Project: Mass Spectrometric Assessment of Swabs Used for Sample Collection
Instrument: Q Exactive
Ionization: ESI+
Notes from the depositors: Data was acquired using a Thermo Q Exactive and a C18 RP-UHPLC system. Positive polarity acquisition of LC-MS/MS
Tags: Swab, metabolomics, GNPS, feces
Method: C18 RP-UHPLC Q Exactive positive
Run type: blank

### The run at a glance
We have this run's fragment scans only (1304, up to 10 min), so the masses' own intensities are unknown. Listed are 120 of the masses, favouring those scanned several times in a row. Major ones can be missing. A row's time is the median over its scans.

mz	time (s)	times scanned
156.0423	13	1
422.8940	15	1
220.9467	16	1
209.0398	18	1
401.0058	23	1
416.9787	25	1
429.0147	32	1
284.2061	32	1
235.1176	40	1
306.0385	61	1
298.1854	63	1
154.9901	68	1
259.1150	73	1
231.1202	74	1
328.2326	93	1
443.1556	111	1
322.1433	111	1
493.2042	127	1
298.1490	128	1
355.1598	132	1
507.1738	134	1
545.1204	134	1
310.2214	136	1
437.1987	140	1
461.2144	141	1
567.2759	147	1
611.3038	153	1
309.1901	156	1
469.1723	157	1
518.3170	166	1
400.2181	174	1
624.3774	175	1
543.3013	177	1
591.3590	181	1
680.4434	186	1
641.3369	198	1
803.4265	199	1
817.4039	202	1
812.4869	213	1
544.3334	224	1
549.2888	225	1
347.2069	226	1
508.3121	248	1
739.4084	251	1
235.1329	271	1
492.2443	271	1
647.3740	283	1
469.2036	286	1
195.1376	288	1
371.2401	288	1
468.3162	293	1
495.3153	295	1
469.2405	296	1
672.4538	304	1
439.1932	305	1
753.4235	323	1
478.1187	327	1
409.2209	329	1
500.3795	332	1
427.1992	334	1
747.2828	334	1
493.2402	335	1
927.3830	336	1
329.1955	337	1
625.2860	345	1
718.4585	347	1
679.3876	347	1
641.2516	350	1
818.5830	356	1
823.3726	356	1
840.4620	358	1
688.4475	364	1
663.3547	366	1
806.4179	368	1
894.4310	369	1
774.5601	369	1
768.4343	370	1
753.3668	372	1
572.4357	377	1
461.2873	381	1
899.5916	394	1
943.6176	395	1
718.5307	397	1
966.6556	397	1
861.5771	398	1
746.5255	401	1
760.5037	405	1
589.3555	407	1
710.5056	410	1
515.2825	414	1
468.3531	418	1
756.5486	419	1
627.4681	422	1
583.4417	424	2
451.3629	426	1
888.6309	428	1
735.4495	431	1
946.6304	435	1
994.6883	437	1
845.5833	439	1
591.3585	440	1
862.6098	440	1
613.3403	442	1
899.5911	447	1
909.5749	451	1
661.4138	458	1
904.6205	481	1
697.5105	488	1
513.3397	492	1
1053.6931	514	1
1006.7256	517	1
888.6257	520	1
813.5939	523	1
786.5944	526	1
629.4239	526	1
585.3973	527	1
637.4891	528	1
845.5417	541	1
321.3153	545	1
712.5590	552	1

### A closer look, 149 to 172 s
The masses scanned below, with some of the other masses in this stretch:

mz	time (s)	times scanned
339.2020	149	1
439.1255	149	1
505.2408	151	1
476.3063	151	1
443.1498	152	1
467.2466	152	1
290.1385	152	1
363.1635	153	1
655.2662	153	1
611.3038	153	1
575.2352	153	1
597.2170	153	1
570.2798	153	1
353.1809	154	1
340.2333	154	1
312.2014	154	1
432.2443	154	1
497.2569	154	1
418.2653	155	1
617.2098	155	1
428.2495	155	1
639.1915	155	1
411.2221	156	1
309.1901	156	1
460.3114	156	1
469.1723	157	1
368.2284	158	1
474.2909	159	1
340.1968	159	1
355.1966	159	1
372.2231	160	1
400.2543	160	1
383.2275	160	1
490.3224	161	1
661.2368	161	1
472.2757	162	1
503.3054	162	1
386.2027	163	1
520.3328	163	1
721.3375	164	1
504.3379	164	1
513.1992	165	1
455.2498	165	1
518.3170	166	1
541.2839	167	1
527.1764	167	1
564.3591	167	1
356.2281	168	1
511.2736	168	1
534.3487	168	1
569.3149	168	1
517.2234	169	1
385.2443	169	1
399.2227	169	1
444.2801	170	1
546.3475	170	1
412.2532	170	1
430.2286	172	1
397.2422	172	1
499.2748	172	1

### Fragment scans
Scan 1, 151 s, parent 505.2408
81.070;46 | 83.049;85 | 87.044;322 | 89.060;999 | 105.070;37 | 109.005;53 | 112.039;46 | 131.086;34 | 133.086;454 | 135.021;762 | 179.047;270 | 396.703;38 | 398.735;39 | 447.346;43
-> Candidate ion formulas, none certain: C25H38NaO9+, score 0.61; C22H42KO10+, score 0.12. If right, neutral C25H38O9, [M+Na]+. If C25H38NaO9+: assigned ions: 179.047 C11H8NaO+, 89.060 C4H9O2+, 87.044 C4H7O2+.

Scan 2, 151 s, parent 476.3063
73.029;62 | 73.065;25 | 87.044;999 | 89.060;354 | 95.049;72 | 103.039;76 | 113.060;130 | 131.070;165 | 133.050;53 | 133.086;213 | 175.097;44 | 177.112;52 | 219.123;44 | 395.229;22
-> Assigned product ions: 89.060 C4H9O2+, 87.044 C4H7O2+. Likely decaethylene glycol, OCCOCCOCCOCCOCCOCCOCCOCCOCCOCCO (C20H42O11, [M+NH4]+). (p = 0.72).
Ranked candidates for C20H42O11 [M+NH4]+:
- decaethylene glycol, OCCOCCOCCOCCOCCOCCOCCOCCOCCOCCO: 72%
- COC(COCCOCCOCCOCCOCCOCCOCCOCCO)OC: 3%
- something else: 25%

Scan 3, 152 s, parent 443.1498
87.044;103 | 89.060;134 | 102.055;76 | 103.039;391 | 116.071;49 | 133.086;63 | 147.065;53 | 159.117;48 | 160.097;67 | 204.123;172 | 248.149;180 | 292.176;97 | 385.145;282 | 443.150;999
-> Low-mass fragments fit 160.097 C7H14NO3+, 103.039 C4H7O3+, 102.055 C4H8NO2+, 89.060 C4H9O2+, 87.044 C4H7O2+. Commonly read as 89.060 (polyethylene glycol unit), though other structures fit.

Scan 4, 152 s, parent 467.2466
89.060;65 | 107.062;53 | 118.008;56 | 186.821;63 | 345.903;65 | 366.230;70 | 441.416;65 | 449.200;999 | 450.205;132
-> Tentative composition C19H40NaO11+. This ion alone may not settle the call.

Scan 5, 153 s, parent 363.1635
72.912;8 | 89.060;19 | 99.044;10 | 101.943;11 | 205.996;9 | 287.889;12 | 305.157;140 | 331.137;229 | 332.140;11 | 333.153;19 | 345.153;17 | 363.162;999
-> Mass differences fit CH4O to 331.137. Low-mass fragments fit 89.060 C4H9O2+. Candidate ion formulas, none certain: C20H27O4S+, score 0.28.

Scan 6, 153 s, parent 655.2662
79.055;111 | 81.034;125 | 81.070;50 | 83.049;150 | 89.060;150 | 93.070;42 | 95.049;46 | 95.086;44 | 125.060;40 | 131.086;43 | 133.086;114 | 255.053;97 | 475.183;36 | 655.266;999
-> Low-mass fragments fit 89.060 C4H9O2+, 83.049 C5H7O+, 81.070 C6H9+, 81.034 C5H5O+, 79.055 C6H7+. Commonly read as 89.060 (polyethylene glycol unit), though other structures fit.

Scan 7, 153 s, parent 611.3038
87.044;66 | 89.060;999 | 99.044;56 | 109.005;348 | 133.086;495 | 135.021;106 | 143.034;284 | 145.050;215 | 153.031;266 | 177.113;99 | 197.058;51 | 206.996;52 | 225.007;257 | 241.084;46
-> Low-mass fragments fit 145.050 C6H9O4+, 143.034 C6H7O4+, 99.044 C5H7O2+, 89.060 C4H9O2+, 87.044 C4H7O2+. Commonly read as 89.060 (polyethylene glycol unit), though other structures fit.

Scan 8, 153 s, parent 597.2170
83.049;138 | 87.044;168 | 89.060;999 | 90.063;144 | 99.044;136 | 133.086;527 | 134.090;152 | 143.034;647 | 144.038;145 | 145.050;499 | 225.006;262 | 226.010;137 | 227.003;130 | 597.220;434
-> Tentative composition C28H37O14+. The call may need more than this one scan. (p = 0.58)

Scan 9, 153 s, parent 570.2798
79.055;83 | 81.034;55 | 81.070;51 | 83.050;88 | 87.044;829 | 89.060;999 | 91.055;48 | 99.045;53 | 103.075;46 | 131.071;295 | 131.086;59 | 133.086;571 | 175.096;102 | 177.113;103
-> Low-mass fragments fit 131.071 C6H11O3+, 89.060 C4H9O2+, 87.044 C4H7O2+, 83.050 C5H7O+, 79.055 C6H7+. Commonly read as 89.060 (polyethylene glycol unit), though other structures fit.

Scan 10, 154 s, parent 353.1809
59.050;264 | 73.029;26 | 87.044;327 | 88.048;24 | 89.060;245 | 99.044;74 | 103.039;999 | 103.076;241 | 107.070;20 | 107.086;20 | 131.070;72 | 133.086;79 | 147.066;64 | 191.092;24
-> Fragments: 103.076 C5H11O2+, 103.039 C4H7O3+, 99.044 C5H7O2+, 89.060 C4H9O2+, 87.044 C4H7O2+, 59.050 C3H7O+. Ion C15H29O9+, likely [M+H]+ of C15H28O9; structure open. (p = 0.78).
Ranked candidates for C15H28O9 [M+H]+:
- O=C1COCCOCCOCCOCCOCCOCCOCO1 (in silico): 15%
- something else: 85%

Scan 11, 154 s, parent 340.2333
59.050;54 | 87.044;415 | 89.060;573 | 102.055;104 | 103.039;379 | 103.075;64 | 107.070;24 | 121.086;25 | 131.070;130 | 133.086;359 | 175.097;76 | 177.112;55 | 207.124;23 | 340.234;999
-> Tentative composition C15H34NO7+. This ion alone may not settle the call. (p = 0.62)

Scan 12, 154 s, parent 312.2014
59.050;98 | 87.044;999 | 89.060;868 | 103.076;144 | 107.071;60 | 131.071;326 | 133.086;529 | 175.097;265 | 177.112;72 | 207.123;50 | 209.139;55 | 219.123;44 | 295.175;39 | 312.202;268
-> Assigned ions: 131.071 C6H11O3+, 89.060 C4H9O2+, 87.044 C4H7O2+. Ion C13H30NO7+, likely [M+NH4]+ of C13H26O7; structure open. (p = 0.80).
Ranked candidates for C13H26O7 [M+NH4]+:
- COCCOCCOCCOCCOCCC(=O)OC: 29%
- OCCOCCOCCOCCOCCOCC1CO1: 4%
- COCCOCCOCCOCCOCCOCC=O: 4%
- something else: 63%

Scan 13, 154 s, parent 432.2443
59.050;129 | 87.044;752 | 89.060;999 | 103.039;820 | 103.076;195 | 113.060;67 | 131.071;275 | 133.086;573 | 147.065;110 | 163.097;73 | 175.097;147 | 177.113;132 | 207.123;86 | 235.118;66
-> Fragments: 131.071 C6H11O3+, 103.039 C4H7O3+, 89.060 C4H9O2+, 87.044 C4H7O2+. Tentative composition C17H38NO11+. (p = 0.69).
Ranked candidates for C17H34O11 [M+NH4]+:
- O=C(O)OCCOCCOCCOCCOCCOCCOCCOCCO: 49%
- something else: 51%

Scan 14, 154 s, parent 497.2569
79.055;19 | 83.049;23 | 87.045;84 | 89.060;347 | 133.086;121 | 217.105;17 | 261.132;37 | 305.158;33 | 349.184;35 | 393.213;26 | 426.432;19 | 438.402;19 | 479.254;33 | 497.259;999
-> Tentative composition C20H42NaO12+. This ion alone may not settle the call. (p = 0.70)

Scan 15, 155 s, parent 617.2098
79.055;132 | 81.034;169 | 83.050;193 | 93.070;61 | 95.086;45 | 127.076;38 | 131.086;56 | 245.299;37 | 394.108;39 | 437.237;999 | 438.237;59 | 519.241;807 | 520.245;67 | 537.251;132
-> Low-mass fragments fit 131.086 C10H11+, 93.070 C7H9+, 83.050 C5H7O+, 81.034 C5H5O+, 79.055 C6H7+.

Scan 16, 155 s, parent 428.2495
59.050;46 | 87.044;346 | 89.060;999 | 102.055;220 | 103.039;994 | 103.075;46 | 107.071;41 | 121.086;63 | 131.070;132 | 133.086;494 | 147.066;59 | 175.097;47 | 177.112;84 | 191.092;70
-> Assigned ions: 103.039 C4H7O3+, 89.060 C4H9O2+. Tentative composition C18H38NO10+. (p = 0.89)

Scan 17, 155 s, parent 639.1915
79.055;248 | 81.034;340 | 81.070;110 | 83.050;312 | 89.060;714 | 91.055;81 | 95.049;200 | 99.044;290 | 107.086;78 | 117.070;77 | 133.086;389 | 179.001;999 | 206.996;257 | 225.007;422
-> Low-mass fragments fit 99.044 C5H7O2+, 89.060 C4H9O2+, 83.050 C5H7O+, 81.034 C5H5O+, 79.055 C6H7+. Commonly read as 89.060 (polyethylene glycol unit), though other structures fit.

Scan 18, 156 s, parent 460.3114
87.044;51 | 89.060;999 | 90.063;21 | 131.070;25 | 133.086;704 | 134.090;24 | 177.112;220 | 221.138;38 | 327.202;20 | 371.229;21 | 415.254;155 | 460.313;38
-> Mass differences fit C2H7N to 415.254. Fragments: 415.254 C18H39O10+, 89.060 C4H9O2+, 87.044 C4H7O2+. Tentatively PEG-10EO, CCOCCOCCOCCOCCOCCOCCOCCOCCOCCO (C20H42O10, [M+NH4]+). (p = 0.55).
Ranked candidates for C20H42O10 [M+NH4]+:
- PEG-10EO, CCOCCOCCOCCOCCOCCOCCOCCOCCOCCO: 55%
- something else: 45%

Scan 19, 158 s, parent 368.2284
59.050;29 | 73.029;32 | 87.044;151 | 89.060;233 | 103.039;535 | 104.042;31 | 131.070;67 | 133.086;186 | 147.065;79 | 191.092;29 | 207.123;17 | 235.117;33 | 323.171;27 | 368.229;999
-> Candidate ion formulas, none certain: C16H34NO8+, score 0.73. If C16H34NO8+: fragment formulas: 235.117 C10H19O6+, 147.065 C6H11O4+, 131.070 C6H11O3+, 103.039 C4H7O3+, 89.060 C4H9O2+, 87.044 C4H7O2+.

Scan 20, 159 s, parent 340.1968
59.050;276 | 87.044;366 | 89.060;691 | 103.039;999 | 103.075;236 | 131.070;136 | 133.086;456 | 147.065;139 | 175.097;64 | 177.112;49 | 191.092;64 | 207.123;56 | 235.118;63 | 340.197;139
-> Peaks explained: 103.039 C4H7O3+, 89.060 C4H9O2+, 87.044 C4H7O2+. Tentatively 1,4,7,10,13,16,19-heptaoxacyclohenicosan-2-one, O=C1COCCOCCOCCOCCOCCOCCO1 (C14H26O8, [M+NH4]+). (p = 0.64).
Ranked candidates for C14H26O8 [M+NH4]+:
- 1,4,7,10,13,16,19-heptaoxacyclohenicosan-2-one, O=C1COCCOCCOCCOCCOCCOCCO1: 64%
- something else: 36%

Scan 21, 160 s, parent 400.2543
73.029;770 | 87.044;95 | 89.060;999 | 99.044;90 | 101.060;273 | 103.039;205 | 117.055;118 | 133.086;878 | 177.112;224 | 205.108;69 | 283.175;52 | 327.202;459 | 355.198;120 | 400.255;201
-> Assigned product ions: 327.202 C14H31O8+, 117.055 C5H9O3+, 103.039 C4H7O3+, 101.060 C5H9O2+, 89.060 C4H9O2+, 73.029 C3H5O2+. Tentative composition C17H38NO9+. (p = 0.62).
Ranked candidates for C17H34O9 [M+NH4]+:
- CCOC(=O)CCOCCOCCOCCOCCOCCOCCO: 46%
- something else: 54%

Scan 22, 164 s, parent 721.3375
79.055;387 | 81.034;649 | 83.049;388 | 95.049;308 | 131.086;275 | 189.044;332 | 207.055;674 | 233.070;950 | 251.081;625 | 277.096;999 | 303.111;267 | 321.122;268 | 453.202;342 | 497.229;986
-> Low-mass fragments fit 131.086 C10H11+, 95.049 C6H7O+, 83.049 C5H7O+, 81.034 C5H5O+, 79.055 C6H7+.

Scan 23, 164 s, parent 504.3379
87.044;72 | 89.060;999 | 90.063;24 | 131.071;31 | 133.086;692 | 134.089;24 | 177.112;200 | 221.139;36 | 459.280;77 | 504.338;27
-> Assigned ions: 459.280 C20H43O11+, 89.060 C4H9O2+. Tentatively CCOCCOCCOCCOCCOCCOCCOCCOCCOCCOCCO (C22H46O11, [M+NH4]+). (p = 0.64).
Ranked candidates for C22H46O11 [M+NH4]+:
- CCOCCOCCOCCOCCOCCOCCOCCOCCOCCOCCO: 64%
- OCCOCCOCCOCCOCCCCOCCOCCOCCOCCOCCO: 3%
- something else: 33%

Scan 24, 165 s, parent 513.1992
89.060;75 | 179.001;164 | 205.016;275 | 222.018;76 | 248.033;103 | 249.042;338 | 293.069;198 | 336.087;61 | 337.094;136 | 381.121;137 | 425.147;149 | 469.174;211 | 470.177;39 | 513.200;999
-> Low-mass fragments fit 89.060 C4H9O2+. Commonly read as 89.060 (polyethylene glycol unit), though other structures fit.

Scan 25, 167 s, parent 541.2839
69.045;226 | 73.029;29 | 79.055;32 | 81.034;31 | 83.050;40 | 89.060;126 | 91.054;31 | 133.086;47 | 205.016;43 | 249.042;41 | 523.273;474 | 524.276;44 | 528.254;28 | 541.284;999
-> Mass differences fit H2O to 523.273. Tentative composition C22H46NaO13+. This scan alone may not settle the call. (p = 0.74)

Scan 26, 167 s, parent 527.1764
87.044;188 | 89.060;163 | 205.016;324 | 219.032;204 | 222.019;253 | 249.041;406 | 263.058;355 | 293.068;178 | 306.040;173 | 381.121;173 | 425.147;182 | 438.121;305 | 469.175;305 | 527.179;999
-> The ion is C24H31O13+. This ion alone may not settle the call.

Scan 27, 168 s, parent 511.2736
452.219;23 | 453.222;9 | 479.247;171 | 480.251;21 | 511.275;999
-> Mass differences fit CH4O to 479.247. Ion C21H44NaO12+, likely [M+Na]+ of C21H44O12; structure open. This ion alone may not settle the call. (p = 0.72)

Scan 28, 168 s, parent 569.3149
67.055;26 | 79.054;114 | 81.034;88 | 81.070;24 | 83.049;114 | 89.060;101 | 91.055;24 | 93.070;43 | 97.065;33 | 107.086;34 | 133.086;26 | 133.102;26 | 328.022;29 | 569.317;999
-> Likely dodecaethylene glycol, OCCOCCOCCOCCOCCOCCOCCOCCOCCOCCOCCOCCO (C24H50O13, [M+Na]+). This ion alone may not settle the call. (p = 0.75)

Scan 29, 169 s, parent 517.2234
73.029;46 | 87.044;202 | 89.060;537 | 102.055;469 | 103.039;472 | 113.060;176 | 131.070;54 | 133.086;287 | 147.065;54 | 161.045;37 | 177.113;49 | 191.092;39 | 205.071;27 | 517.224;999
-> Candidate ion formulas, none certain: C19H37N2O14+, score 0.76. If right, neutral C19H36N2O14, [M+H]+. If C19H37N2O14+: assigned ions: 103.039 C4H7O3+, 102.055 C4H8NO2+, 89.060 C4H9O2+.

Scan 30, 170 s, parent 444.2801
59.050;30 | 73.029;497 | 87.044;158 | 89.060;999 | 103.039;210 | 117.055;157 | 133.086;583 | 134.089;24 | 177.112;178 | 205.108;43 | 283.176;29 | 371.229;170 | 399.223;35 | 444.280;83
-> Assigned ions: 371.229 C16H35O9+, 117.055 C5H9O3+, 103.039 C4H7O3+, 89.060 C4H9O2+, 87.044 C4H7O2+, 73.029 C3H5O2+. Tentative composition C19H42NO10+. (p = 0.61).
Ranked candidates for C19H38O10 [M+NH4]+:
- CCOC(=O)CCOCCOCCOCCOCCOCCOCCOCCO: 45%
- something else: 55%

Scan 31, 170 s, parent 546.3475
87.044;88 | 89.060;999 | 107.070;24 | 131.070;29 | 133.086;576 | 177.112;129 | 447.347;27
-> Assigned ions: 89.060 C4H9O2+, 87.044 C4H7O2+. Ion C24H52NO12+, likely [M+NH4]+ of C24H48O12; structure open. (p = 0.87). Class: Organooxygen compounds.
Ranked candidates:
- C=COCCOCCOCCOCCOCCOCCOCCOCCOCCOCCOCCO as [M+NH4]+: 32%
- C1COCCOCCOCCOCCOCCOCCOCCOCCOCCOCCOCCO1 as [M+NH4]+: 7%
- NCCOCCOCCOCCOCCOCCOCCOCCOCCOCCOCCOCCO as [M+H]+: 5%
- C=CCOCC(O)COCCOCCOCCOCCOCCOCCOCCOCCOCCO as [M+NH4]+ (in silico): 3%
- something else: 53%

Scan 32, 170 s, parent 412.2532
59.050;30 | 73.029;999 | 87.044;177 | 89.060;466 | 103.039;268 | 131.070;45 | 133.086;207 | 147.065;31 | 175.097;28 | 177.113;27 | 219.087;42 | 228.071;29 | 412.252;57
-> Low-mass fragments fit 103.039 C4H7O3+, 89.060 C4H9O2+, 87.044 C4H7O2+, 73.029 C3H5O2+. Commonly read as 89.060 (polyethylene glycol unit), though other structures fit. Candidate ion formulas, none certain: C18H38NO9+, score 0.37.

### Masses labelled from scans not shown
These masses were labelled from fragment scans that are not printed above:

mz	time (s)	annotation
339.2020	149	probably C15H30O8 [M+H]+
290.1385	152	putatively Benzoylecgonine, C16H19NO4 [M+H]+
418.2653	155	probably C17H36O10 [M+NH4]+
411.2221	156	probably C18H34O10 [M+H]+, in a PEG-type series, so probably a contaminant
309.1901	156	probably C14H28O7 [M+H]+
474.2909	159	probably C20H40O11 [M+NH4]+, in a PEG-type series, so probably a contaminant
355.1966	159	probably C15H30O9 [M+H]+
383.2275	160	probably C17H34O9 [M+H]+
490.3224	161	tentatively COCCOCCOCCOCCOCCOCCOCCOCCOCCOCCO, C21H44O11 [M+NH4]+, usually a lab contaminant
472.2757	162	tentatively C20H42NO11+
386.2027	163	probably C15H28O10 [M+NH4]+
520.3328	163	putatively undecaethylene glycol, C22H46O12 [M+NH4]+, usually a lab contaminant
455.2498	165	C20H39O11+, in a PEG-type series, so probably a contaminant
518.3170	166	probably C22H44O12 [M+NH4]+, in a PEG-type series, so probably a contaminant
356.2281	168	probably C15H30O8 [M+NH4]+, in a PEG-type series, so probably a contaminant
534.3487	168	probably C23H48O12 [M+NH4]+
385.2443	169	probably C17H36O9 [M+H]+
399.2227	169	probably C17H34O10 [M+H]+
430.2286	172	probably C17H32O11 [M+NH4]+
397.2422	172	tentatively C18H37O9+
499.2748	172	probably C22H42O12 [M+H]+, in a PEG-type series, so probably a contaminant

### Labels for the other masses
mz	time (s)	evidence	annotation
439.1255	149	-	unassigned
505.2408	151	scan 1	unassigned
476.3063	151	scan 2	likely decaethylene glycol, C20H42O11 [M+NH4]+, usually a lab contaminant
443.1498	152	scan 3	unassigned
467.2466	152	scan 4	tentatively C19H40NaO11+, in a PEG-type series, so probably a contaminant
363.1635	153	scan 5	unassigned
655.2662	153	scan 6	unassigned
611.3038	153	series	probably an ethoxylated polymer, in a series with steps of C2H4O
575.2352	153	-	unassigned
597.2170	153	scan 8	tentatively C28H37O14+
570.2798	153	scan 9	unassigned
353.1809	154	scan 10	probably C15H28O9 [M+H]+
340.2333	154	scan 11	tentatively C15H34NO7+
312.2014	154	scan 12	probably C13H26O7 [M+NH4]+, in a PEG-type series, so probably a contaminant
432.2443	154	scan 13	tentatively C17H38NO11+
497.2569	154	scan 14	tentatively C20H42NaO12+
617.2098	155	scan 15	unassigned
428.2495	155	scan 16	tentatively C18H38NO10+
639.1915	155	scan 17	unassigned
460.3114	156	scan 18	tentatively PEG-10EO, C20H42O10 [M+NH4]+, usually a lab contaminant
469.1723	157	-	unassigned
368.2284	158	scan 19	unassigned
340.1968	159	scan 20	tentatively 1,4,7,10,13,16,19-heptaoxacyclohenicosan-2-one, C14H26O8 [M+NH4]+, usually a lab contaminant
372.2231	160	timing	probably [M+NH4]+ of the molecule that gives 355.1966 (C15H30O9)
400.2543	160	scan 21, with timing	probably [M+NH4]+ of the molecule that gives 383.2275 (C17H34O9)
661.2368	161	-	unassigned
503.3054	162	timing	probably [M+H]+ of the molecule that gives 520.3328 (putatively undecaethylene glycol), usually a lab contaminant
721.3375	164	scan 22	unassigned
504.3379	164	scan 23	tentatively CCOCCOCCOCCOCCOCCOCCOCCOCCOCCOCCO, C22H46O11 [M+NH4]+, usually a lab contaminant
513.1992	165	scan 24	unassigned
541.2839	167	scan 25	tentatively C22H46NaO13+
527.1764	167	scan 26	probably C24H31O13+
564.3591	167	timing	probably [M+NH4]+ of the molecule that gives 569.3149 (likely dodecaethylene glycol), usually a lab contaminant
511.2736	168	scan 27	probably C21H44O12 [M+Na]+, in a PEG-type series, so probably a contaminant
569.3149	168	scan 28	likely dodecaethylene glycol, C24H50O13 [M+Na]+, usually a lab contaminant
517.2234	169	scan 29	unassigned
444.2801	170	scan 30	tentatively C19H42NO10+, in a PEG-type series, so probably a contaminant
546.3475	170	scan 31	probably C24H48O12 [M+NH4]+
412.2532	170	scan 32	unassigned

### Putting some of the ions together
- At 159 s, 2 masses probably come from one molecule, C15H30O9: 355.1966 [M+H]+ and 372.2231 [M+NH4]+.
- At 160 s, 2 masses probably come from one molecule, C17H34O9: 383.2275 [M+H]+ and 400.2543 [M+NH4]+.
- At 163 s, 2 masses probably come from one molecule, putatively undecaethylene glycol (C22H46O12), usually a lab contaminant: 520.3328 [M+NH4]+ and 503.3054 [M+H]+.
- At 168 s, 2 masses probably come from one molecule, likely dodecaethylene glycol (C24H50O13), usually a lab contaminant: 569.3149 [M+Na]+ and 564.3591 [M+NH4]+.